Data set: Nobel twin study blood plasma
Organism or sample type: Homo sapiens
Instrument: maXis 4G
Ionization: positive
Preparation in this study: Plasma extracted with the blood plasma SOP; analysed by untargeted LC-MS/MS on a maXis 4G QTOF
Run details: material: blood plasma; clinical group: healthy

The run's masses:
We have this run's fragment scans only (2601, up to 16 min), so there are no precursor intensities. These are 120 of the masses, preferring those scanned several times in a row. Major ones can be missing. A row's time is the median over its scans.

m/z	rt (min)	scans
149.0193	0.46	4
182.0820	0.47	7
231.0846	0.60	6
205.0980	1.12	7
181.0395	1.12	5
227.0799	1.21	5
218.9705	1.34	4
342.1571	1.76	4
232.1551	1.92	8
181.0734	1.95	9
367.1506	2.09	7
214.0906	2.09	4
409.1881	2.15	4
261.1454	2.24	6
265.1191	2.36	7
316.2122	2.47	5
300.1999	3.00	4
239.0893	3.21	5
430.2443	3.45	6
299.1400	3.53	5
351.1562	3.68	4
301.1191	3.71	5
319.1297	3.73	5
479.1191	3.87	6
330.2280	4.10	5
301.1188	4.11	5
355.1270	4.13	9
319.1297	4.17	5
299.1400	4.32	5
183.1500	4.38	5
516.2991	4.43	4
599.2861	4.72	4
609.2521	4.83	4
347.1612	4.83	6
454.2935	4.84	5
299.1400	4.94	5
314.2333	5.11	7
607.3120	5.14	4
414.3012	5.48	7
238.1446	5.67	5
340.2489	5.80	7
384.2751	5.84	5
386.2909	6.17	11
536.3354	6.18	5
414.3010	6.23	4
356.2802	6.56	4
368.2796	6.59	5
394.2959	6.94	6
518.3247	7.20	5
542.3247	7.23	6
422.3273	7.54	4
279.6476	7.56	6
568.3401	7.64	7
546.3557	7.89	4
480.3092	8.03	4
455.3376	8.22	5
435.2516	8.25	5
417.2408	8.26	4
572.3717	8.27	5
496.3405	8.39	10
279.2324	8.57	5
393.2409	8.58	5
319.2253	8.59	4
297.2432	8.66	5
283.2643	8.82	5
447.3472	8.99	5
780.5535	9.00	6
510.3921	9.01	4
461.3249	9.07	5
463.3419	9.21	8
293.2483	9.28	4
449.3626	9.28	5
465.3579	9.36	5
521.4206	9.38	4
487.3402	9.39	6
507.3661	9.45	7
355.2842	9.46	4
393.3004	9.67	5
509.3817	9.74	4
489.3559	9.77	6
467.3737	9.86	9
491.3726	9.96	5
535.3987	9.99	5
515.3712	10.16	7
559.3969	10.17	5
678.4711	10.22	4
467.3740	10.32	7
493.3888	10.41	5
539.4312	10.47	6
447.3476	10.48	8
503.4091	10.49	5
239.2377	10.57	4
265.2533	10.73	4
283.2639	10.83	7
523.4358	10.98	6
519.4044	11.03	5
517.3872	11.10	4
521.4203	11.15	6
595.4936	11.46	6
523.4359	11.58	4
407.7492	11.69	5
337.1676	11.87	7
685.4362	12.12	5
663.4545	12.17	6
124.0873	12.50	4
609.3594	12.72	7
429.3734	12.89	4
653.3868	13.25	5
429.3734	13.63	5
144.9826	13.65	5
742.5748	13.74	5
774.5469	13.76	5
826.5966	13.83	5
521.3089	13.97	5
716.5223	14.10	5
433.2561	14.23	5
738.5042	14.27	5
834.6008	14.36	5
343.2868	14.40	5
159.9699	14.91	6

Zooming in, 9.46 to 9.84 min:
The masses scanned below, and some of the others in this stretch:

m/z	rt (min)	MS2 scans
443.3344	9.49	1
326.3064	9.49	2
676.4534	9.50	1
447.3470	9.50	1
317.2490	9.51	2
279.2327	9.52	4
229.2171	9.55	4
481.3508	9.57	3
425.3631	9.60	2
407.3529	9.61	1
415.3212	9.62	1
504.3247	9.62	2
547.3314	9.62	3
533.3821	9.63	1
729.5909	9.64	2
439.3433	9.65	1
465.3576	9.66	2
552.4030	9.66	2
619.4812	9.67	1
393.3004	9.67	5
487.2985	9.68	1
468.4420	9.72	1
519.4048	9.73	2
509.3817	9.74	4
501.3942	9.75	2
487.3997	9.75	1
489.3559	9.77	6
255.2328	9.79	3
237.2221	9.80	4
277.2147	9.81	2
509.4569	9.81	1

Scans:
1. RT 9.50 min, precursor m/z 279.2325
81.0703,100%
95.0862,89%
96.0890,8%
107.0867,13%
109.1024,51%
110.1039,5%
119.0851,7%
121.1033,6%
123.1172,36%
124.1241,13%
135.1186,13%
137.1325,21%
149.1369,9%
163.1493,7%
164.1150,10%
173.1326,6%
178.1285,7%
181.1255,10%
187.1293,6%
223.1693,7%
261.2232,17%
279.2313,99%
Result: The ion is C18H31O2+. Class: Fatty Acyls.
Peak assignments: 279.2313 precursor; 261.2232 C18H29O+ (loss of H2O); 223.1693 C14H23O2+ (loss of C4H8); 163.1493 C12H19+ (loss of C6H12O2); 137.1325 C10H17+ (loss of C8H14O2); 123.1172 C9H15+ (loss of C9H16O2); 119.0851 C9H11+ (loss of C9H20O2); 109.1024 C8H13+ (loss of C10H18O2); 107.0867 C8H11+ (loss of C10H20O2); 95.0862 C7H11+ (loss of C11H20O2); 81.0703 C6H9+ (loss of C12H22O2)

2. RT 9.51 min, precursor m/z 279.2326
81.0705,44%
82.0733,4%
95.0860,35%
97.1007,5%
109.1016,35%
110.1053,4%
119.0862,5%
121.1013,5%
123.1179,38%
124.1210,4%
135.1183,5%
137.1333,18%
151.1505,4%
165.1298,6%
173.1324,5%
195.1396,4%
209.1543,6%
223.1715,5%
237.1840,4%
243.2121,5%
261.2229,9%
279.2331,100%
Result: The ion is C18H31O2+. Class: Fatty Acyls.
Peak assignments: 279.2331 precursor; 261.2229 C18H29O+ (loss of H2O); 243.2121 C18H27+ (loss of 2 H2O); 223.1715 C14H23O2+ (loss of C4H8); 209.1543 C13H21O2+ (loss of C5H10); 195.1396 C12H19O2+ (loss of C6H12); 137.1333 C10H17+ (loss of C8H14O2); 135.1183 C10H15+ (loss of C8H16O2); 123.1179 C9H15+ (loss of C9H16O2); 121.1013 C9H13+ (loss of C9H18O2); 119.0862 C9H11+ (loss of C9H20O2); 109.1016 C8H13+ (loss of C10H18O2); 97.1007 C7H13+ (loss of C11H18O2); 95.0860 C7H11+ (loss of C11H20O2); 81.0705 C6H9+ (loss of C12H22O2)

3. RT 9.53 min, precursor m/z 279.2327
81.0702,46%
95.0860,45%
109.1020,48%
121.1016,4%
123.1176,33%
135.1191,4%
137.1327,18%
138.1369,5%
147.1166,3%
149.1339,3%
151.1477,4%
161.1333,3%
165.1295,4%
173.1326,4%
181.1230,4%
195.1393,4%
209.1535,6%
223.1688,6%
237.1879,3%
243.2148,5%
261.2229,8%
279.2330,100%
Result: Level 3: C18H30O2 | [M+H]+ | FA 18:3 or isomer. Class: fatty acid.
Peak assignments: 279.2330 precursor; 261.2229 C18H29O+ (loss of H2O); 223.1688 C14H23O2+ (loss of C4H8); 209.1535 C13H21O2+ (loss of C5H10); 195.1393 C12H19O2+ (loss of C6H12); 181.1230 C11H17O2+ (loss of C7H14); 161.1333 C12H17+ (loss of C6H14O2); 149.1339 C11H17+ (loss of C7H14O2); 147.1166 C11H15+ (loss of C7H16O2); 137.1327 C10H17+ (loss of C8H14O2); 123.1176 C9H15+ (loss of C9H16O2); 121.1016 C9H13+ (loss of C9H18O2); 109.1020 C8H13+ (loss of C10H18O2); 95.0860 C7H11+ (loss of C11H20O2); 81.0702 C6H9+ (loss of C12H22O2)

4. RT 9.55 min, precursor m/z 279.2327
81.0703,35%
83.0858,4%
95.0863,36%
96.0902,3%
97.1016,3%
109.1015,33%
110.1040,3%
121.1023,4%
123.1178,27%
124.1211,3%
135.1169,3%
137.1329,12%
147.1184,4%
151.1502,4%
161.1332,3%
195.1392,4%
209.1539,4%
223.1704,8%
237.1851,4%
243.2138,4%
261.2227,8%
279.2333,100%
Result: The ion is C18H31O2+. Class: Fatty Acyls.
Peak assignments: 279.2333 precursor; 261.2227 C18H29O+ (loss of H2O); 237.1851 C15H25O2+ (loss of C3H6); 223.1704 C14H23O2+ (loss of C4H8); 209.1539 C13H21O2+ (loss of C5H10); 195.1392 C12H19O2+ (loss of C6H12); 161.1332 C12H17+ (loss of C6H14O2); 147.1184 C11H15+ (loss of C7H16O2); 137.1329 C10H17+ (loss of C8H14O2); 135.1169 C10H15+ (loss of C8H16O2); 123.1178 C9H15+ (loss of C9H16O2); 121.1023 C9H13+ (loss of C9H18O2); 109.1015 C8H13+ (loss of C10H18O2); 97.1016 C7H13+ (loss of C11H18O2); 95.0863 C7H11+ (loss of C11H20O2); 83.0858 C6H11+ (loss of C12H20O2); 81.0703 C6H9+ (loss of C12H22O2)

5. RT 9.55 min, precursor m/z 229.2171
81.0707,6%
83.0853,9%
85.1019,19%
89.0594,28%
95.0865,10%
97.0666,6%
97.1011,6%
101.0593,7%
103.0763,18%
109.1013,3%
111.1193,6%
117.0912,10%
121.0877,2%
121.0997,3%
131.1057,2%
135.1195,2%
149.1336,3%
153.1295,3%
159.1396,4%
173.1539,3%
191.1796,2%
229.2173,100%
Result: C14H29O2+; most likely C14H28O2 as [M+H]+. No structure assigned. Class: Fatty Acyls.
Structure candidates for C14H28O2 [M+H]+, most likely first: Ethyl dodecanoate, CCCCCCCCCCCC(=O)OCC 0.08; Myristic acid, CCCCCCCCCCCCCC(=O)O 0.07; other 0.85
Peak assignments: 229.2173 precursor; 173.1539 C10H21O2+ (loss of C4H8); 159.1396 C9H19O2+ (loss of C5H10); 149.1336 C11H17+; 117.0912 C6H13O2+ (loss of C8H16); 109.1013 C8H13+; 103.0763 C5H11O2+ (loss of C9H18); 101.0593 C5H9O2+ (loss of C9H20); 97.1011 C7H13+ (loss of C7H16O2); 95.0865 C7H11+; 85.1019 C6H13+ (loss of C8H16O2); 83.0853 C6H11+ (loss of C8H18O2); 81.0707 C6H9+

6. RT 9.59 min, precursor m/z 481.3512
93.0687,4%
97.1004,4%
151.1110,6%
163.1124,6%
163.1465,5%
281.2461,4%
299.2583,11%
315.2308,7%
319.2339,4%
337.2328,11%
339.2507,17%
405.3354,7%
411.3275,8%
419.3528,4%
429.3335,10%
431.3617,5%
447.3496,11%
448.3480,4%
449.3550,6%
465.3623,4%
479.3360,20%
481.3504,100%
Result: Best ion formula, uncertain: C26H50NaO6+. A better scan would help confirm this.

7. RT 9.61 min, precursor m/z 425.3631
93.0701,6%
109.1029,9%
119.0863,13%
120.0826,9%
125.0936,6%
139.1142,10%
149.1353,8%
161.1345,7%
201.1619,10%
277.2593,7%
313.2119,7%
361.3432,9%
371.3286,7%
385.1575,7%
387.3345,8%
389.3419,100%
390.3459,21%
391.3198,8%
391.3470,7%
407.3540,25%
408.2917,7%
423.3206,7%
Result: Best ion formula, uncertain: C26H49O4+. Class: Fatty Acyls.
Peak assignments: 407.3540 C26H47O3+ (loss of H2O); 391.3198 C25H43O3+; 389.3419 C26H45O2+ (loss of 2 H2O); 119.0863 C9H11+; 93.0701 C7H9+

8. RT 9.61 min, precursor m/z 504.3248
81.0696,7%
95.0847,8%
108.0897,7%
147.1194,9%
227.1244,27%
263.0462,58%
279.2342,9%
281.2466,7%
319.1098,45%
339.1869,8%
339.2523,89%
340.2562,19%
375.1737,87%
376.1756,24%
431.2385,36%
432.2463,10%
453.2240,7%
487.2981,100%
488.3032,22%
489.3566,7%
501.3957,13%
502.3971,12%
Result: Best ion formula, uncertain: C29H47NO4P+. Another ion of the same compound would help confirm this.
Peak assignments: 487.2981 C29H44O4P+ (loss of NH3); 432.2463 C25H37O4P+•; 431.2385 C25H36O4P+ (loss of C4H11N); 375.1737 C21H28O4P+ (loss of C8H19N); 319.1098 C17H20O4P+ (loss of C12H27N); 263.0462 C13H12O4P+; 81.0696 C6H9+

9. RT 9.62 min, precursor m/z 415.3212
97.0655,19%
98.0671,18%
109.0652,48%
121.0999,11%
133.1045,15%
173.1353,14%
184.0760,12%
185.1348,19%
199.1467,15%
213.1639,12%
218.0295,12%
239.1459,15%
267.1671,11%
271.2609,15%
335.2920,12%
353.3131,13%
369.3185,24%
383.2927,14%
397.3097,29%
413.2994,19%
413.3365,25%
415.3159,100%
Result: Neutral losses: H2O to 397.3097. By mass alone: 97.0655 C6H9O+.

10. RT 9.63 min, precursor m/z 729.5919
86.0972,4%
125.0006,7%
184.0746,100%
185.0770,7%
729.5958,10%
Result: sphingomyelin; SM 36:2;O2; C41H81N2O6P; [M+H]+. Sum composition; the individual chains are not resolved.
Peak assignments: 729.5958 precursor; 184.0746 C5H15NO4P+; 125.0006 C2H6O4P+; 86.0972 C5H12N+

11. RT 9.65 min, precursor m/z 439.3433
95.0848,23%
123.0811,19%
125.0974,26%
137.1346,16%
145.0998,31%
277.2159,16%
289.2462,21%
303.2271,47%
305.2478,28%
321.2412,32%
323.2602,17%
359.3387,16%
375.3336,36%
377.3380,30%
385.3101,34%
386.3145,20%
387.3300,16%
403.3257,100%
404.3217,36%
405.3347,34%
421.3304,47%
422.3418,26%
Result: By mass alone: 125.0974 C8H13O+.

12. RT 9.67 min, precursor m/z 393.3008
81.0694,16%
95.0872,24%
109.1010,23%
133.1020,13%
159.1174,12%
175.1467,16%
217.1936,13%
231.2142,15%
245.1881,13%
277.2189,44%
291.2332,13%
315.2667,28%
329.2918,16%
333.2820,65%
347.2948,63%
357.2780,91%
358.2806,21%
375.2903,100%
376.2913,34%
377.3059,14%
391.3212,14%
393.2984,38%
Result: The ion is C24H41O4+.
Peak assignments: 393.2984 precursor; 375.2903 C24H39O3+ (loss of H2O); 357.2780 C24H37O2+ (loss of 2 H2O); 347.2948 C23H39O2+ (loss of CH2O2); 333.2820 C22H37O2+ (loss of C2H4O2); 291.2332 C19H31O2+ (loss of C5H10O2); 277.2189 C18H29O2+ (loss of C6H12O2); 159.1174 C12H15+; 133.1020 C10H13+; 109.1010 C8H13+; 81.0694 C6H9+

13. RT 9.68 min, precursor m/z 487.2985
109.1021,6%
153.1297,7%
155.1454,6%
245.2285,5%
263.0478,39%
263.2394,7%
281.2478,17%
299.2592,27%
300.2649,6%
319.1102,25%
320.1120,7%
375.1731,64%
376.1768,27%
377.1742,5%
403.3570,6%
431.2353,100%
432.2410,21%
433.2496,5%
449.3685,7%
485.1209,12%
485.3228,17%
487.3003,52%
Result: Tentatively CC(C)(C)c1cc2c(c(C(C)(C)C)c1)OP(=O)(O)Oc1c(cc(C(C)(C)C)cc1C(C)(C)C)C2 (C29H43O4P, [M+H]+). Class: Organic phosphoric acids and derivatives.
Structure candidates for C29H43O4P [M+H]+, most likely first: CC(C)(C)c1cc2c(c(C(C)(C)C)c1)OP(=O)(O)Oc1c(cc(C(C)(C)C)cc1C(C)(C)C)C2 0.52; COP1(=O)Oc2c(cc(C(C)(C)C)cc2C(C)(C)C)-c2cc(C(C)(C)C)cc(C(C)(C)C)c2O1 0.03; CC(C)(C)c1cc(C(C)(C)C)c2cc1Cc1cc(c(C(C)(C)C)cc1C(C)(C)C)OP(=O)(O)O2 0.03; other 0.42
Peak assignments: 487.3003 precursor; 433.2496 C25H38O4P+ (loss of C4H6); 431.2353 C25H36O4P+ (loss of C4H8); 375.1731 C21H28O4P+ (loss of C8H16); 319.1102 C17H20O4P+ (loss of C12H24); 263.2394 C18H31O+; 263.0478 C13H12O4P+; 245.2285 C18H29+; 109.1021 C8H13+

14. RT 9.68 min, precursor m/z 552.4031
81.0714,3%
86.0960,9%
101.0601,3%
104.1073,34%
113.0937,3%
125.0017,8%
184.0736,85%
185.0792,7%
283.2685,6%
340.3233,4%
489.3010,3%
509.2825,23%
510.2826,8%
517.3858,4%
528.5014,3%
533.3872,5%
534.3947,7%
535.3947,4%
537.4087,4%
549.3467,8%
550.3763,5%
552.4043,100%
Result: Level 3: LPC 20:0 | C28H58NO7P | [M+H]+.
Peak assignments: 552.4043 precursor; 534.3947 C28H57NO6P+ (loss of H2O); 340.3233 C21H42NO2+; 184.0736 C5H15NO4P+; 104.1073 C5H14NO+; 86.0960 C5H12N+

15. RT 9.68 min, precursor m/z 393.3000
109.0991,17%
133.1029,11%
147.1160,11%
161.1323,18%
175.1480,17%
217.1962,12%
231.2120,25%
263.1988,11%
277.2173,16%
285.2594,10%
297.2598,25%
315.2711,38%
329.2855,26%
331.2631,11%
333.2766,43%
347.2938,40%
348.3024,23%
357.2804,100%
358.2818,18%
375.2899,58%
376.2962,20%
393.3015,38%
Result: The ion is C24H41O4+.
Peak assignments: 393.3015 precursor; 375.2899 C24H39O3+ (loss of H2O); 357.2804 C24H37O2+ (loss of 2 H2O); 348.3024 C23H40O2+•; 347.2938 C23H39O2+ (loss of CH2O2); 331.2631 C22H35O2+ (loss of C2H6O2); 329.2855 C23H37O+ (loss of CH2O2 + H2O); 315.2711 C22H35O+ (loss of C2H6O3); 297.2598 C22H33+; 285.2594 C21H33+ (loss of C3H8O4); 277.2173 C18H29O2+ (loss of C6H12O2); 231.2120 C17H27+ (loss of C7H14O4); 217.1962 C16H25+ (loss of C8H16O4); 175.1480 C13H19+; 161.1323 C12H17+

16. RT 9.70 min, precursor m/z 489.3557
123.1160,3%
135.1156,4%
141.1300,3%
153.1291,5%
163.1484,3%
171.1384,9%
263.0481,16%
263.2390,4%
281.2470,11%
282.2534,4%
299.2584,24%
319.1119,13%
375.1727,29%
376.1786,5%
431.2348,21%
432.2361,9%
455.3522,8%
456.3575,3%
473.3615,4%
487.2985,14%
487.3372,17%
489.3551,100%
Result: By mass alone: 163.1484 C12H19+, 153.1291 C10H17O+.

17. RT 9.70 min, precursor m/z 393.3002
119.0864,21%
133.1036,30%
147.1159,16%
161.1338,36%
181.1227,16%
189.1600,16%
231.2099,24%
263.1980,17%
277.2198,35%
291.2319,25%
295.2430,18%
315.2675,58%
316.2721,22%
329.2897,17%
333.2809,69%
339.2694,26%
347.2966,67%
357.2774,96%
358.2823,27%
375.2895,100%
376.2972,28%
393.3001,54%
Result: The ion is C24H41O4+.
Peak assignments: 393.3001 precursor; 376.2972 C24H40O3+•; 375.2895 C24H39O3+ (loss of H2O); 347.2966 C23H39O2+ (loss of CH2O2); 339.2694 C24H35O+ (loss of 3 H2O); 333.2809 C22H37O2+ (loss of C2H4O2); 315.2675 C22H35O+ (loss of C2H6O3); 295.2430 C22H31+; 291.2319 C19H31O2+ (loss of C5H10O2); 181.1227 C11H17O2+; 161.1338 C12H17+; 119.0864 C9H11+

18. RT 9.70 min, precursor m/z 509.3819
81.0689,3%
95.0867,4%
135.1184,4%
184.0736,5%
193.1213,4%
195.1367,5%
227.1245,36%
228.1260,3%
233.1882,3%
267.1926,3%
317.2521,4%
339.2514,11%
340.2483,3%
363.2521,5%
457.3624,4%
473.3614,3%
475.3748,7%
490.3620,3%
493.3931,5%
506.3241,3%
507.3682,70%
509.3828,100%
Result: By mass alone: 135.1184 C10H15+, 95.0867 C7H11+.

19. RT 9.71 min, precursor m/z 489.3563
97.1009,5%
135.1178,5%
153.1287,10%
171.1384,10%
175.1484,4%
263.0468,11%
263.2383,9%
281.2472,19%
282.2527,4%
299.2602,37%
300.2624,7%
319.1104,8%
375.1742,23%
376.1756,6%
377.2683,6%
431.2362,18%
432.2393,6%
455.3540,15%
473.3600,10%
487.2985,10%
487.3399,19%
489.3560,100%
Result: By mass alone: 153.1287 C10H17O+, 135.1178 C10H15+, 97.1009 C7H13+.

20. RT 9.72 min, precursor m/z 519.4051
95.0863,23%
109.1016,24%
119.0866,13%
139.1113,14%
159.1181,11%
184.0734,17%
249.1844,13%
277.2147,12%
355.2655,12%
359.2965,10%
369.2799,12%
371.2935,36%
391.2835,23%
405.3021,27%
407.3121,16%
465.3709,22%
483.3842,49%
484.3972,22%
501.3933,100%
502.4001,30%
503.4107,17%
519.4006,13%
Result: Best ion formula, uncertain: C32H55O5+.
Peak assignments: 519.4006 precursor; 501.3933 C32H53O4+ (loss of H2O); 483.3842 C32H51O3+ (loss of 2 H2O); 405.3021 C25H41O4+ (loss of C7H14O); 391.2835 C24H39O4+ (loss of C8H16O); 359.2965 C24H39O2+ (loss of C8H16O3); 249.1844 C16H25O2+; 159.1181 C12H15+; 119.0866 C9H11+; 109.1016 C8H13+; 95.0863 C7H11+

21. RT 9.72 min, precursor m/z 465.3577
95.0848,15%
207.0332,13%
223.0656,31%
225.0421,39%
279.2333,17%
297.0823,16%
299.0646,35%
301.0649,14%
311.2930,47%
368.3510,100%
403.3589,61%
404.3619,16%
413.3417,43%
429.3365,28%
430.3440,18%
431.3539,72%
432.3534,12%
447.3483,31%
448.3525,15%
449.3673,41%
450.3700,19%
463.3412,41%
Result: Best ion formula, uncertain: C28H49O5+.

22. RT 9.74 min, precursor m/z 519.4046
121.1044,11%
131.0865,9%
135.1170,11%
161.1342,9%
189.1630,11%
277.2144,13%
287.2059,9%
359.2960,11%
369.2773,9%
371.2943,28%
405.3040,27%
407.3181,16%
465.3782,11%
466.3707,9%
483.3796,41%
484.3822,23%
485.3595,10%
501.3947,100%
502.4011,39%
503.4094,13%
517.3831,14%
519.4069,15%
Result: The ion is C32H55O5+. A better scan would help confirm this.
Peak assignments: 519.4069 precursor; 502.4011 C32H54O4+•; 501.3947 C32H53O4+ (loss of H2O); 407.3181 C25H43O4+ (loss of C7H12O); 405.3040 C25H41O4+ (loss of C7H14O); 371.2943 C25H39O2+ (loss of C7H16O3); 359.2960 C24H39O2+ (loss of C8H16O3); 161.1342 C12H17+; 135.1170 C10H15+; 131.0865 C10H11+

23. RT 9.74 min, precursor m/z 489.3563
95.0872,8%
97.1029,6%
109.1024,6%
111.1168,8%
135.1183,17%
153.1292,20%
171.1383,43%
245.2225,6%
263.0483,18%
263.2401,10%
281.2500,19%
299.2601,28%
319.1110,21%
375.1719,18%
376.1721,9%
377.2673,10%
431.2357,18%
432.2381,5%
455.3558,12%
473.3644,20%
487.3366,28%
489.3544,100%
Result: By mass alone: 135.1183 C10H15+, 111.1168 C8H15+, 109.1024 C8H13+.

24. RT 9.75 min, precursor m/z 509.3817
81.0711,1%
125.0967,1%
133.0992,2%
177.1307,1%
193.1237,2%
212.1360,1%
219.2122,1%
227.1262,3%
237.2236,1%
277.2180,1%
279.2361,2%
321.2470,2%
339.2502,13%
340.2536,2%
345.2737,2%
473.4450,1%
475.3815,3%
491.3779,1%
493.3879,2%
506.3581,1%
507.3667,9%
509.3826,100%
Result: By mass alone: 81.0711 C6H9+.

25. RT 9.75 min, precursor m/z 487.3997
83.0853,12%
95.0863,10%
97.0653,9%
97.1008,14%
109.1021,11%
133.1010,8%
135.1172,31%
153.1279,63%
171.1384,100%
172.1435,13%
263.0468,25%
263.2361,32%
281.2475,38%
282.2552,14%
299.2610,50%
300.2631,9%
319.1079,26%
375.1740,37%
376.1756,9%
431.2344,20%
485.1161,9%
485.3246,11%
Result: C28H55O6+; most likely C28H54O6 as [M+H]+. No structure assigned. Class: Fatty Acyls.
Peak assignments: 299.2610 C18H35O3+ (loss of C10H20O3); 281.2475 C18H33O2+; 171.1384 C10H19O2+; 153.1279 C10H17O+; 135.1172 C10H15+; 133.1010 C10H13+; 109.1021 C8H13+; 97.1008 C7H13+; 97.0653 C6H9O+; 95.0863 C7H11+; 83.0853 C6H11+

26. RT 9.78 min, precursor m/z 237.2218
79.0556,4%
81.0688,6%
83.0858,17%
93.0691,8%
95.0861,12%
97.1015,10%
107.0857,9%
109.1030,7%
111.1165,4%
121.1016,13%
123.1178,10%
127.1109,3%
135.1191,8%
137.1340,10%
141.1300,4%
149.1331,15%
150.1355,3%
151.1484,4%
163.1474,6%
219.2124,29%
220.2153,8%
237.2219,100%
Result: The ion is C16H29O+.
Peak assignments: 237.2219 precursor; 219.2124 C16H27+ (loss of H2O); 151.1484 C11H19+ (loss of C5H10O); 149.1331 C11H17+ (loss of C5H12O); 137.1340 C10H17+ (loss of C6H12O); 123.1178 C9H15+ (loss of C7H14O); 121.1016 C9H13+ (loss of C7H16O); 111.1165 C8H15+ (loss of C8H14O); 107.0857 C8H11+ (loss of C8H18O); 97.1015 C7H13+ (loss of C9H16O); 95.0861 C7H11+ (loss of C9H18O); 83.0858 C6H11+ (loss of C10H18O)

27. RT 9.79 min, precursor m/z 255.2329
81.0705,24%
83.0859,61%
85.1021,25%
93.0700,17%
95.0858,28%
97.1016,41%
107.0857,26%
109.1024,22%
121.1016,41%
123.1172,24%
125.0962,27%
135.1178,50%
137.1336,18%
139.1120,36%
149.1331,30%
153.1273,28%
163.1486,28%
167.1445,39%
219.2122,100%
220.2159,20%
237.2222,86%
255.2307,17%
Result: The ion is C16H31O2+. Class: Fatty Acyls.
Peak assignments: 255.2307 precursor; 237.2222 C16H29O+ (loss of H2O); 219.2122 C16H27+ (loss of 2 H2O); 167.1445 C11H19O+ (loss of C5H12O); 153.1273 C10H17O+ (loss of C6H14O); 139.1120 C9H15O+ (loss of C7H16O); 137.1336 C10H17+ (loss of C6H14O2); 135.1178 C10H15+; 125.0962 C8H13O+ (loss of C8H18O); 123.1172 C9H15+ (loss of C7H16O2); 121.1016 C9H13+; 109.1024 C8H13+ (loss of C8H18O2); 107.0857 C8H11+; 97.1016 C7H13+ (loss of C9H18O2); 95.0858 C7H11+ (loss of C9H20O2); 93.0700 C7H9+; 85.1021 C6H13+ (loss of C10H18O2); 83.0859 C6H11+ (loss of C10H20O2); 81.0705 C6H9+ (loss of C10H22O2)

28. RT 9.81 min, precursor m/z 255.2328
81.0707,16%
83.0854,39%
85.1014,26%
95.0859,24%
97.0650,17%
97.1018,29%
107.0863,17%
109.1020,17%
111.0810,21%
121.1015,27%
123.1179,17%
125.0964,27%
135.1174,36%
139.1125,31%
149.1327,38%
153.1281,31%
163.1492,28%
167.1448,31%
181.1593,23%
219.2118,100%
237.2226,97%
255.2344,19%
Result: The ion is C16H31O2+.
Peak assignments: 255.2344 precursor; 237.2226 C16H29O+ (loss of H2O); 219.2118 C16H27+ (loss of 2 H2O); 181.1593 C12H21O+ (loss of C4H10O); 167.1448 C11H19O+ (loss of C5H12O); 153.1281 C10H17O+ (loss of C6H14O); 139.1125 C9H15O+ (loss of C7H16O); 135.1174 C10H15+; 125.0964 C8H13O+ (loss of C8H18O); 123.1179 C9H15+ (loss of C7H16O2); 121.1015 C9H13+; 111.0810 C7H11O+ (loss of C9H20O); 109.1020 C8H13+ (loss of C8H18O2); 107.0863 C8H11+; 97.1018 C7H13+ (loss of C9H18O2); 97.0650 C6H9O+ (loss of C10H22O); 95.0859 C7H11+ (loss of C9H20O2); 85.1014 C6H13+ (loss of C10H18O2); 83.0854 C6H11+ (loss of C10H20O2); 81.0707 C6H9+ (loss of C10H22O2)

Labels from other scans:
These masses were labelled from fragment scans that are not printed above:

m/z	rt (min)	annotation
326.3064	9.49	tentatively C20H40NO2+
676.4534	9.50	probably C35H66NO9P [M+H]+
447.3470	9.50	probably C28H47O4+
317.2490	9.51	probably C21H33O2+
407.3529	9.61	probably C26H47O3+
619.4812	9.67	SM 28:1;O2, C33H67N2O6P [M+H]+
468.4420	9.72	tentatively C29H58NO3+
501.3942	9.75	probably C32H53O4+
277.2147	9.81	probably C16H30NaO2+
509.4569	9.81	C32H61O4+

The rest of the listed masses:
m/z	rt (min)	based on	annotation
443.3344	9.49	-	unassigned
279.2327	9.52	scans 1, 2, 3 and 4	tentatively FA 18:3 or an isomer, C18H30O2 [M+H]+
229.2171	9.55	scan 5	probably C14H28O2 [M+H]+
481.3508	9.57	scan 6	tentatively C26H50NaO6+
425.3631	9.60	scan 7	tentatively C26H49O4+
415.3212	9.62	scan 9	unassigned
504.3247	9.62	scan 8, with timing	probably [M+NH4]+ of the molecule that gives 487.2985 (C29H43O4P), usually a lab contaminant
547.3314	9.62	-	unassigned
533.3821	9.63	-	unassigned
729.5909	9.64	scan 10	SM 36:2;O2, C41H81N2O6P [M+H]+
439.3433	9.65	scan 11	unassigned
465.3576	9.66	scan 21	tentatively C28H49O5+
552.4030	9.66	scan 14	LPC 20:0, C28H58NO7P [M+H]+
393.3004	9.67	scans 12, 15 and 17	C24H41O4+
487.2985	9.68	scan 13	tentatively CC(C)(C)c1cc2c(c(C(C)(C)C)c1)OP(=O)(O)Oc1c(cc(C(C)(C)C)cc1C(C)(C)C)C2, C29H43O4P [M+H]+, usually a lab contaminant
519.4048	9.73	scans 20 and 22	tentatively C32H55O5+
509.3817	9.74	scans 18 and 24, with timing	probably [M+Na]+ of the molecule that gives 487.3997 (C28H54O6)
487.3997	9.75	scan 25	probably C28H54O6 [M+H]+
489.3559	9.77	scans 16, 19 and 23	unassigned
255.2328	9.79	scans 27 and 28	C16H31O2+
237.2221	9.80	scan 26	C16H29O+

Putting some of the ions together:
- At 9.68 min, 2 masses probably come from one molecule, tentatively CC(C)(C)c1cc2c(c(C(C)(C)C)c1)OP(=O)(O)Oc1c(cc(C(C)(C)C)cc1C(C)(C)C)C2 (C29H43O4P), usually a lab contaminant: 487.2985 [M+H]+ and 504.3247 [M+NH4]+.
- At 9.75 min, 2 masses probably come from one molecule, C28H54O6: 487.3997 [M+H]+ and 509.3817 [M+Na]+.